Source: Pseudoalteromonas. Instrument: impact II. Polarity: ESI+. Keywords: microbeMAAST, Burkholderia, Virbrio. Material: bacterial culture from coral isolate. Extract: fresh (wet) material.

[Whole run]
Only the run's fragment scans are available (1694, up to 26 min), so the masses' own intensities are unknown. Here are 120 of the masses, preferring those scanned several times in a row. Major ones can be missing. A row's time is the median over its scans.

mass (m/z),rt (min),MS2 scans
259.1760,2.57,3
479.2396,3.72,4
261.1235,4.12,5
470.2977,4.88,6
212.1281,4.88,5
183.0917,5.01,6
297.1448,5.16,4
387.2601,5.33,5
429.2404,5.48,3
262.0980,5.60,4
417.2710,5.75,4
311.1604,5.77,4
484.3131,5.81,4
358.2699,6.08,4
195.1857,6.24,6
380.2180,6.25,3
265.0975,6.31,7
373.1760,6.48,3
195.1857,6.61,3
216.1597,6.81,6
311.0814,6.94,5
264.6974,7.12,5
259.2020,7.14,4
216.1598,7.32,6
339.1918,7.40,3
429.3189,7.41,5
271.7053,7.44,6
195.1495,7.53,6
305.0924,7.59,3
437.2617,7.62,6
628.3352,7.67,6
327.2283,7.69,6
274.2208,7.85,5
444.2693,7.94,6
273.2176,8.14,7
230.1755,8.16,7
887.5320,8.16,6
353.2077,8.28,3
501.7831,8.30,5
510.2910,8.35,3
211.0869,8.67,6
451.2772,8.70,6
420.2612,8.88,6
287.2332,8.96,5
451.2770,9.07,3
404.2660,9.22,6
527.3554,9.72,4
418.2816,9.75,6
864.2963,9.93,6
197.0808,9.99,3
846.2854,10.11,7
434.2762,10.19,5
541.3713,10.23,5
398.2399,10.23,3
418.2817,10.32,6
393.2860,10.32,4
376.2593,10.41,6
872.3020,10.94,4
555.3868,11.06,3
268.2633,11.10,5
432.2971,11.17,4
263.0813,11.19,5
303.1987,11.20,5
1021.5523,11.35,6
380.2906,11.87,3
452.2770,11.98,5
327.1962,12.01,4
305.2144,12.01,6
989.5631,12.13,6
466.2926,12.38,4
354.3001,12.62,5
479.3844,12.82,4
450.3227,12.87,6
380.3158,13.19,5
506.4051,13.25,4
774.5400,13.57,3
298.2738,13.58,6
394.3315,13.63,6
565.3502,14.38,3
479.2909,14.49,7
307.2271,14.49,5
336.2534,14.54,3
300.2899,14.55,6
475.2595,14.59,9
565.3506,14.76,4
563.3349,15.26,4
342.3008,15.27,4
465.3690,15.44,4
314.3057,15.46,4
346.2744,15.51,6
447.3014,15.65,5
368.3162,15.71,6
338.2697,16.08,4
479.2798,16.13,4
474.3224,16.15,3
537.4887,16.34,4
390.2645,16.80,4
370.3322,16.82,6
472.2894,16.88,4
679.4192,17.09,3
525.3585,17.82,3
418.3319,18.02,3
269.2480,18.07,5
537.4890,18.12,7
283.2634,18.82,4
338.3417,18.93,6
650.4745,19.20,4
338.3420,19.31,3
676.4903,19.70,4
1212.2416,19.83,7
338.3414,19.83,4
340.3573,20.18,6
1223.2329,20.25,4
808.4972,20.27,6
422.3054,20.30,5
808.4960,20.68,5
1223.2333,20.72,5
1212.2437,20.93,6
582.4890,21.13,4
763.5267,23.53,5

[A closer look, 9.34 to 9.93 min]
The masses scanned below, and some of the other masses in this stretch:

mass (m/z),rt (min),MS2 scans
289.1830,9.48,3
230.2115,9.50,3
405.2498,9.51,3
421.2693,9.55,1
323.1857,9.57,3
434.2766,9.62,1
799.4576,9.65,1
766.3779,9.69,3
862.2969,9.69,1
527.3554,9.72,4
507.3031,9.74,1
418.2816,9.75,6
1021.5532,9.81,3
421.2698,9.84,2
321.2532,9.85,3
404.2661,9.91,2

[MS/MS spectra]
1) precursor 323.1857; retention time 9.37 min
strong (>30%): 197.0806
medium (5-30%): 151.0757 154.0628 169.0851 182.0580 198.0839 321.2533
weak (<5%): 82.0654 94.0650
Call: Likely formula C18H26O5 ([M+H]+, ion C18H27O5+).
Candidates for C18H26O5 [M+H]+, with the chance of each:
  COC1=C(OC)C(=O)C(CCCCCCCCC=O)=C(C)C1=O, p=0.33
  COc1c(O)c(C)c(CC=C(C)CCCC(C)=O)c(O)c1OC (in silico), p=0.05
  4-methyl-6-(2,3,4,5-tetramethoxy-6-methylphenyl)hex-4-enal, COc1c(C)c(CC=C(C)CCC=O)c(OC)c(OC)c1OC, p=0.04
  other, p=0.58
Assigned peaks:
  151.0757: C9H11O2+
  169.0851: C9H13O3+
  197.0806: C10H13O4+

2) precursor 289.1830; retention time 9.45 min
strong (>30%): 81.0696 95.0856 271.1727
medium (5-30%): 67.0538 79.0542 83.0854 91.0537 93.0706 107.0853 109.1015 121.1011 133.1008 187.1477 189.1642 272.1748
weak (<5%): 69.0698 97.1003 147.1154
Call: Likely formula C15H28O3S ([M+H]+, ion C15H29O3S+).
Assigned peaks:
  67.0538: C5H7+
  79.0542: C6H7+
  81.0696: C6H9+
  83.0854: C6H11+
  91.0537: C7H7+
  93.0706: C7H9+
  95.0856: C7H11+
  97.1003: C7H13+
  107.0853: C8H11+
  109.1015: C8H13+
  121.1011: C9H13+
  133.1008: C10H13+
  187.1477: C14H19+
  189.1642: C14H21+
  271.1727: C15H27O2S+

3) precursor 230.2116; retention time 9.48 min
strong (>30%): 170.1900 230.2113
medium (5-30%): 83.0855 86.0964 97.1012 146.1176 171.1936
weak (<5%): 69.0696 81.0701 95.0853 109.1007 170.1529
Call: Likely formula C13H27NO2 ([M+H]+, ion C13H28NO2+). Class: Carboxylic acids and derivatives.
Assigned peaks:
  69.0696: C5H9+
  81.0701: C6H9+
  83.0855: C6H11+
  86.0964: C5H12N+
  95.0853: C7H11+
  97.1012: C7H13+
  146.1176: C7H16NO2+
  170.1900: C11H24N+
  230.2113: precursor

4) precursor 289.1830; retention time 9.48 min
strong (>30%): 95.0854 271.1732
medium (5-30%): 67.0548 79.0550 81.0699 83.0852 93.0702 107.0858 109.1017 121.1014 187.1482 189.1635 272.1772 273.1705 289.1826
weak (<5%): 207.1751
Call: Ion formula probably C15H29O3S+.
Assigned peaks:
  67.0548: C5H7+
  79.0550: C6H7+
  81.0699: C6H9+
  83.0852: C6H11+
  93.0702: C7H9+
  95.0854: C7H11+
  107.0858: C8H11+
  109.1017: C8H13+
  121.1014: C9H13+
  187.1482: C14H19+
  189.1635: C14H21+
  207.1751: C14H23O+
  271.1732: C15H27O2S+
  289.1826: precursor

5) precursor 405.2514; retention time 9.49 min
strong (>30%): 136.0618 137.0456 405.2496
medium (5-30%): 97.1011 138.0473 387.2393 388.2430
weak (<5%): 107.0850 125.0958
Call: Likely formula C21H32N4O4 ([M+H]+, ion C21H33N4O4+).
Candidates for C21H32N4O4 [M+H]+, with the chance of each:
  O=C(O)CCCCCCCCCCCCCCC(=O)n1cnc2c(=O)[nH]cnc21 (in silico), p=0.07
  CCCCCCC(C(=O)CCCCCCCC(=O)O)n1cnc2c(=O)[nH]cnc21 (in silico), p=0.03
  other, p=0.90
Assigned peaks:
  97.1011: C7H13+
  125.0958: C8H13O+
  137.0456: C5H5N4O+
  387.2393: C21H31N4O3+
  405.2496: precursor

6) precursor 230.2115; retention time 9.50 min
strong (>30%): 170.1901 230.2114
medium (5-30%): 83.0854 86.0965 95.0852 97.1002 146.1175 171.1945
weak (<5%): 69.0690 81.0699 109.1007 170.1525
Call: Likely formula C13H27NO2 ([M+H]+, ion C13H28NO2+). Class: Carboxylic acids and derivatives.
Assigned peaks:
  81.0699: C6H9+
  83.0854: C6H11+
  86.0965: C5H12N+
  95.0852: C7H11+
  97.1002: C7H13+
  146.1175: C7H16NO2+
  170.1901: C11H24N+
  230.2114: precursor

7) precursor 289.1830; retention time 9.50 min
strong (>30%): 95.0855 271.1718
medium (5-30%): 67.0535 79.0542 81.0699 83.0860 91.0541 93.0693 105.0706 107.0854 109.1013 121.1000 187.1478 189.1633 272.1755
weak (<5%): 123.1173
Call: Ion formula probably C15H29O3S+.
Assigned peaks:
  67.0535: C5H7+
  79.0542: C6H7+
  81.0699: C6H9+
  83.0860: C6H11+
  91.0541: C7H7+
  93.0693: C7H9+
  95.0855: C7H11+
  105.0706: C8H9+
  107.0854: C8H11+
  109.1013: C8H13+
  123.1173: C9H15+
  187.1478: C14H19+
  189.1633: C14H21+
  271.1718: C15H27O2S+

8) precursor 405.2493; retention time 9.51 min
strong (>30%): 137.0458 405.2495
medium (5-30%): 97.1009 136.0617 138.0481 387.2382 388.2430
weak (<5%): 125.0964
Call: Likely formula C21H32N4O4 ([M+H]+, ion C21H33N4O4+).
Candidates for C21H32N4O4 [M+H]+, with the chance of each:
  O=C(O)CCCCCCCCCCCCCCC(=O)n1cnc2c(=O)[nH]cnc21 (in silico), p=0.07
  CCCCCCC(C(=O)CCCCCCCC(=O)O)n1cnc2c(=O)[nH]cnc21 (in silico), p=0.03
  other, p=0.90
Assigned peaks:
  97.1009: C7H13+
  137.0458: C5H5N4O+
  387.2382: C21H31N4O3+
  405.2495: precursor

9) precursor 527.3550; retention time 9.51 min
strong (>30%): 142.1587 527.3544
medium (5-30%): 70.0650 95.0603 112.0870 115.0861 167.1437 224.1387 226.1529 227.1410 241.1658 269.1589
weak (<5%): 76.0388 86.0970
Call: Ion formula probably C25H47N6O6+.
Assigned peaks:
  70.0650: C4H8N+
  76.0388: C2H6NO2+
  86.0970: C5H12N+
  95.0603: C5H7N2+
  112.0870: C5H10N3+
  115.0861: C5H11N2O+
  142.1587: C9H20N+
  167.1437: C11H19O+
  224.1387: C11H18N3O2+
  226.1529: C9H18N6O+•
  227.1410: C14H17N3+•
  241.1658: C11H21N4O2+
  527.3544: precursor

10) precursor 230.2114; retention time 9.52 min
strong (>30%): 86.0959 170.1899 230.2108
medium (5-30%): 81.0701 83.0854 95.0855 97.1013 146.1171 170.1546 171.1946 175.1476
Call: Likely formula C13H27NO2 ([M+H]+, ion C13H28NO2+). Class: Carboxylic acids and derivatives.
Assigned peaks:
  81.0701: C6H9+
  83.0854: C6H11+
  86.0959: C5H12N+
  95.0855: C7H11+
  97.1013: C7H13+
  146.1171: C7H16NO2+
  170.1546: C10H20NO+
  170.1899: C11H24N+
  230.2108: precursor

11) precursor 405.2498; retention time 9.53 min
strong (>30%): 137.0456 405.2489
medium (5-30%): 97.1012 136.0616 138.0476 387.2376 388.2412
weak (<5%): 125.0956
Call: Likely formula C21H32N4O4 ([M+H]+, ion C21H33N4O4+).
Candidates for C21H32N4O4 [M+H]+, with the chance of each:
  O=C(O)CCCCCCCCCCCCCCC(=O)n1cnc2c(=O)[nH]cnc21 (in silico), p=0.07
  CCCCCCC(C(=O)CCCCCCCC(=O)O)n1cnc2c(=O)[nH]cnc21 (in silico), p=0.03
  other, p=0.90
Assigned peaks:
  97.1012: C7H13+
  125.0956: C8H13O+
  137.0456: C5H5N4O+
  387.2376: C21H31N4O3+
  405.2489: precursor

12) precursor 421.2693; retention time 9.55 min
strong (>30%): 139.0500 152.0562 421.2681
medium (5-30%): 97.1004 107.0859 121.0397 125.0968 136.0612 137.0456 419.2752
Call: Small ions: 139.0500 C6H7N2O2+, 137.0456 C5H5N4O+, 125.0968 C8H13O+, 107.0859 C8H11+, 97.1004 C7H13+.

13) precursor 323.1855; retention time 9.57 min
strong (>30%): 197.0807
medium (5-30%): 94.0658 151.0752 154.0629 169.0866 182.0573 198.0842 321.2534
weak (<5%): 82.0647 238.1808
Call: Likely formula C18H26O5 ([M+H]+, ion C18H27O5+).
Candidates for C18H26O5 [M+H]+, with the chance of each:
  COC1=C(OC)C(=O)C(CCCCCCCCC=O)=C(C)C1=O, p=0.33
  COc1c(O)c(C)c(CC=C(C)CCCC(C)=O)c(O)c1OC (in silico), p=0.05
  4-methyl-6-(2,3,4,5-tetramethoxy-6-methylphenyl)hex-4-enal, COc1c(C)c(CC=C(C)CCC=O)c(OC)c(OC)c1OC, p=0.04
  other, p=0.58
Assigned peaks:
  151.0752: C9H11O2+
  169.0866: C9H13O3+
  197.0807: C10H13O4+

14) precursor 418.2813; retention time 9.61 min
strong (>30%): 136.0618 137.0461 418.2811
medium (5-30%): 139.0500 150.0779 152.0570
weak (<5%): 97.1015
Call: Likely formula C22H35N5O3 ([M+H]+, ion C22H36N5O3+). A better scan would help confirm this.
Candidates for C22H35N5O3 [M+H]+, with the chance of each:
  O=C(O)CCCCCCCCCCCCCCCC(=O)Nc1ncnc2nc[nH]c12 (in silico), p=0.11
  CCCCCCCCCCCC(=O)Nc1ncnc2c1ncn2C1CCC(CO)O1, p=0.05
  other, p=0.84
Assigned peaks:
  97.1015: C7H13+
  136.0618: C5H6N5+
  137.0461: C5H5N4O+
  139.0500: C6H7N2O2+
  150.0779: C6H8N5+
  152.0570: C5H6N5O+
  418.2811: precursor

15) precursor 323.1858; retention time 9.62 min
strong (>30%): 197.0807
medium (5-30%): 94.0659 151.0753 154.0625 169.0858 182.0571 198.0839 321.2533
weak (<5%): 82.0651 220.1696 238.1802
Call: Likely formula C18H26O5 ([M+H]+, ion C18H27O5+).
Candidates for C18H26O5 [M+H]+, with the chance of each:
  COC1=C(OC)C(=O)C(CCCCCCCCC=O)=C(C)C1=O, p=0.33
  COc1c(O)c(C)c(CC=C(C)CCCC(C)=O)c(O)c1OC (in silico), p=0.05
  4-methyl-6-(2,3,4,5-tetramethoxy-6-methylphenyl)hex-4-enal, COc1c(C)c(CC=C(C)CCC=O)c(OC)c(OC)c1OC, p=0.04
  other, p=0.58
Assigned peaks:
  151.0753: C9H11O2+
  169.0858: C9H13O3+
  197.0807: C10H13O4+

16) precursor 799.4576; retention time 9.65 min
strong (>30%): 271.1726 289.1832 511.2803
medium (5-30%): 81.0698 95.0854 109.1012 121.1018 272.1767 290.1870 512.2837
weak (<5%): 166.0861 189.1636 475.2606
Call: Small ions: 121.1018 C9H13+, 109.1012 C8H13+, 95.0854 C7H11+, 81.0698 C6H9+.

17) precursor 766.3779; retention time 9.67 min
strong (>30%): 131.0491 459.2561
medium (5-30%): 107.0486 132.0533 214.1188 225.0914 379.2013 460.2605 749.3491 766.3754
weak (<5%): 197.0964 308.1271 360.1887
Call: Likely formula C38H51N7O10 ([M+H]+, ion C38H52N7O10+). Class: Peptidomimetics.
Candidates for C38H51N7O10 [M+H]+, with the chance of each:
  Alterochromide A', CC(C)CC1NC(=O)C(CC(N)=O)NC(=O)C(CC(N)=O)NC(=O)C(C(C)C)NC(=O)C(NC(=O)C=CC=CC=CC=Cc2ccc(O)cc2)C(C)OC1=O, p=0.09
  Alterochromide A, CCC(C)C1NC(=O)C(CC(N)=O)NC(=O)C(CC(N)=O)NC(=O)C(C(C)C)NC(=O)C(NC(=O)C=CC=CC=CC=Cc2ccc(O)cc2)C(C)OC1=O, p=0.03
  other, p=0.88
Assigned peaks:
  107.0486: C7H7O+
  131.0491: C9H7O+
  197.0964: C14H13O+
  214.1188: C9H16N3O3+
  225.0914: C15H13O2+
  379.2013: C23H27N2O3+
  459.2561: C19H35N6O7+
  749.3491: C38H49N6O10+
  766.3754: precursor

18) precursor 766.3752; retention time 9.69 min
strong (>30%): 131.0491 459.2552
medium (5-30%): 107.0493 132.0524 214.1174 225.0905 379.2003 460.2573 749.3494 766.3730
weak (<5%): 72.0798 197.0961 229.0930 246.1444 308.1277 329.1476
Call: Likely formula C38H51N7O10 ([M+H]+, ion C38H52N7O10+). Class: Peptidomimetics.
Candidates for C38H51N7O10 [M+H]+, with the chance of each:
  Alterochromide A', CC(C)CC1NC(=O)C(CC(N)=O)NC(=O)C(CC(N)=O)NC(=O)C(C(C)C)NC(=O)C(NC(=O)C=CC=CC=CC=Cc2ccc(O)cc2)C(C)OC1=O, p=0.09
  Alterochromide A, CCC(C)C1NC(=O)C(CC(N)=O)NC(=O)C(CC(N)=O)NC(=O)C(C(C)C)NC(=O)C(NC(=O)C=CC=CC=CC=Cc2ccc(O)cc2)C(C)OC1=O, p=0.03
  other, p=0.88
Assigned peaks:
  107.0493: C7H7O+
  131.0491: C9H7O+
  225.0905: C15H13O2+
  246.1444: C10H20N3O4+
  459.2552: C19H35N6O7+
  749.3494: C38H49N6O10+
  766.3730: precursor

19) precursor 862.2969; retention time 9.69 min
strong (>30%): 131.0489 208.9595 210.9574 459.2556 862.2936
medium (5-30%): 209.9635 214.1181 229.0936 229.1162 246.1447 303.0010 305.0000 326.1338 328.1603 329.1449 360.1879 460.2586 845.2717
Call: Likely formula C38H52BrN7O11 ([M+H]+, ion C38H53BrN7O11+).
Assigned peaks:
  131.0489: C9H7O+
  208.9595: C9H6BrO+
  214.1181: C9H16N3O3+
  229.0936: C8H13N4O4+
  229.1162: C8H15N5O3+•
  246.1447: C10H20N3O4+
  845.2717: C38H50BrN6O11+
  862.2936: precursor

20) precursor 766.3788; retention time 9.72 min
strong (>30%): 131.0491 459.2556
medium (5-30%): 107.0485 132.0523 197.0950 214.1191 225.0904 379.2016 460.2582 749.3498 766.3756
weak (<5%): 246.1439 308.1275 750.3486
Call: Likely formula C38H51N7O10 ([M+H]+, ion C38H52N7O10+). Class: Peptidomimetics.
Candidates for C38H51N7O10 [M+H]+, with the chance of each:
  Alterochromide A', CC(C)CC1NC(=O)C(CC(N)=O)NC(=O)C(CC(N)=O)NC(=O)C(C(C)C)NC(=O)C(NC(=O)C=CC=CC=CC=Cc2ccc(O)cc2)C(C)OC1=O, p=0.09
  Alterochromide A, CCC(C)C1NC(=O)C(CC(N)=O)NC(=O)C(CC(N)=O)NC(=O)C(C(C)C)NC(=O)C(NC(=O)C=CC=CC=CC=Cc2ccc(O)cc2)C(C)OC1=O, p=0.03
  other, p=0.88
Assigned peaks:
  107.0485: C7H7O+
  131.0491: C9H7O+
  214.1191: C9H16N3O3+
  225.0904: C15H13O2+
  379.2016: C23H27N2O3+
  459.2556: C19H35N6O7+
  749.3498: C38H49N6O10+
  766.3756: precursor

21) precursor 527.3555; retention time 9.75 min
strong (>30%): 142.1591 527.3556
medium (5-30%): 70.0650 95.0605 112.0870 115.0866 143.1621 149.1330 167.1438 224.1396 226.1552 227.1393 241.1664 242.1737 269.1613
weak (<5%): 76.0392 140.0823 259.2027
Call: Ion formula probably C25H47N6O6+.
Assigned peaks:
  70.0650: C4H8N+
  76.0392: C2H6NO2+
  95.0605: C5H7N2+
  112.0870: C5H10N3+
  115.0866: C5H11N2O+
  140.0823: C6H10N3O+
  142.1591: C9H20N+
  149.1330: C11H17+
  167.1438: C11H19O+
  224.1396: C11H18N3O2+
  226.1552: C11H20N3O2+
  227.1393: C11H19N2O3+
  241.1664: C11H21N4O2+
  259.2027: C13H27N2O3+
  269.1613: C12H21N4O3+
  527.3556: precursor

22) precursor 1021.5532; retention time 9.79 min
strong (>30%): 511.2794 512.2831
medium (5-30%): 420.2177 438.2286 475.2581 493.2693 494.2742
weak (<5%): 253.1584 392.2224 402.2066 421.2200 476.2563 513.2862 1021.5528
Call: Composition C58H77N4O12+; not identified further.
Assigned peaks:
  392.2224: C25H30NO3+
  438.2286: C26H32NO5+
  475.2581: C29H35N2O4+
  511.2794: C29H39N2O6+
  1021.5528: precursor

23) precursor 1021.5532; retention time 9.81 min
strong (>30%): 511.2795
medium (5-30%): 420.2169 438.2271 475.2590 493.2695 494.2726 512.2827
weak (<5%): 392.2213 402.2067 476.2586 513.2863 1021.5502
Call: Composition C58H77N4O12+; not identified further.
Assigned peaks:
  392.2213: C25H30NO3+
  438.2271: C26H32NO5+
  511.2795: C29H39N2O6+
  1021.5502: precursor

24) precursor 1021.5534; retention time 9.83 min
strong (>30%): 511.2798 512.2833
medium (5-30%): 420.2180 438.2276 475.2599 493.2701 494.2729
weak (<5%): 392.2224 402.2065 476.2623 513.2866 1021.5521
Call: Composition C58H77N4O12+; not identified further.
Assigned peaks:
  392.2224: C25H30NO3+
  438.2276: C26H32NO5+
  511.2798: C29H39N2O6+
  1021.5521: precursor

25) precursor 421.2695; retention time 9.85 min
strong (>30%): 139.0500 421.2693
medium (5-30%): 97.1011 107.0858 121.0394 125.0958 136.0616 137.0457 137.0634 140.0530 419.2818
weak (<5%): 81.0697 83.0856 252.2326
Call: Small ions: 139.0500 C6H7N2O2+, 137.0457 C5H5N4O+, 136.0616 C5H6N5+, 107.0858 C8H11+, 97.1011 C7H13+.

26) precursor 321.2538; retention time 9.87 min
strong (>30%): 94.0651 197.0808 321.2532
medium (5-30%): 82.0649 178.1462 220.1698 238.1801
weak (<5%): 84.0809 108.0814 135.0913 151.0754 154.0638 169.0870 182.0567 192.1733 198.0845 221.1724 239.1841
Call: Ion formula probably C19H33N2O2+. A better scan would help confirm this.
Assigned peaks:
  82.0649: C5H8N+
  84.0809: C5H10N+
  94.0651: C6H8N+
  135.0913: C8H11N2+
  151.0754: C9H11O2+
  178.1462: C11H18N2+•
  220.1698: C14H22NO+
  238.1801: C14H24NO2+
  321.2532: precursor

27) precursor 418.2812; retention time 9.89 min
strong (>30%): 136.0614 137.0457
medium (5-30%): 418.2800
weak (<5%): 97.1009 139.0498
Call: Likely formula C22H35N5O3 ([M+H]+, ion C22H36N5O3+).
Candidates for C22H35N5O3 [M+H]+, with the chance of each:
  O=C(O)CCCCCCCCCCCCCCCC(=O)Nc1ncnc2nc[nH]c12 (in silico), p=0.16
  CCCCCCCCCCCC(=O)Nc1ncnc2c1ncn2C1CCC(CO)O1, p=0.07
  other, p=0.77
Assigned peaks:
  136.0614: C5H6N5+
  137.0457: C5H5N4O+
  418.2800: precursor

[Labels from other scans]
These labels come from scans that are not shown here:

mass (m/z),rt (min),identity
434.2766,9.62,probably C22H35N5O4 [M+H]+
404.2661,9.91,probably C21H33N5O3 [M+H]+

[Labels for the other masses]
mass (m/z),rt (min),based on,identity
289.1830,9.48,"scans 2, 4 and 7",probably C15H28O3S [M+H]+
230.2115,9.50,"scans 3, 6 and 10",probably C13H27NO2 [M+H]+
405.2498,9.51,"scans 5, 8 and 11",probably C21H32N4O4 [M+H]+
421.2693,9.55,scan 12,unlabelled
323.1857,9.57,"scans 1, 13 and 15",probably C18H26O5 [M+H]+
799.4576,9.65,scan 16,unlabelled
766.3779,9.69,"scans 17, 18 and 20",probably C38H51N7O10 [M+H]+
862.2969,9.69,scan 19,probably C38H52BrN7O11 [M+H]+
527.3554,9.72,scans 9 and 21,tentatively C25H47N6O6+
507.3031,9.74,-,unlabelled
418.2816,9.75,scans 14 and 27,probably C22H35N5O3 [M+H]+
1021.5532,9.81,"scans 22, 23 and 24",C58H77N4O12+
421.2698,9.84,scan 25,unlabelled
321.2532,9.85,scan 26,tentatively C19H33N2O2+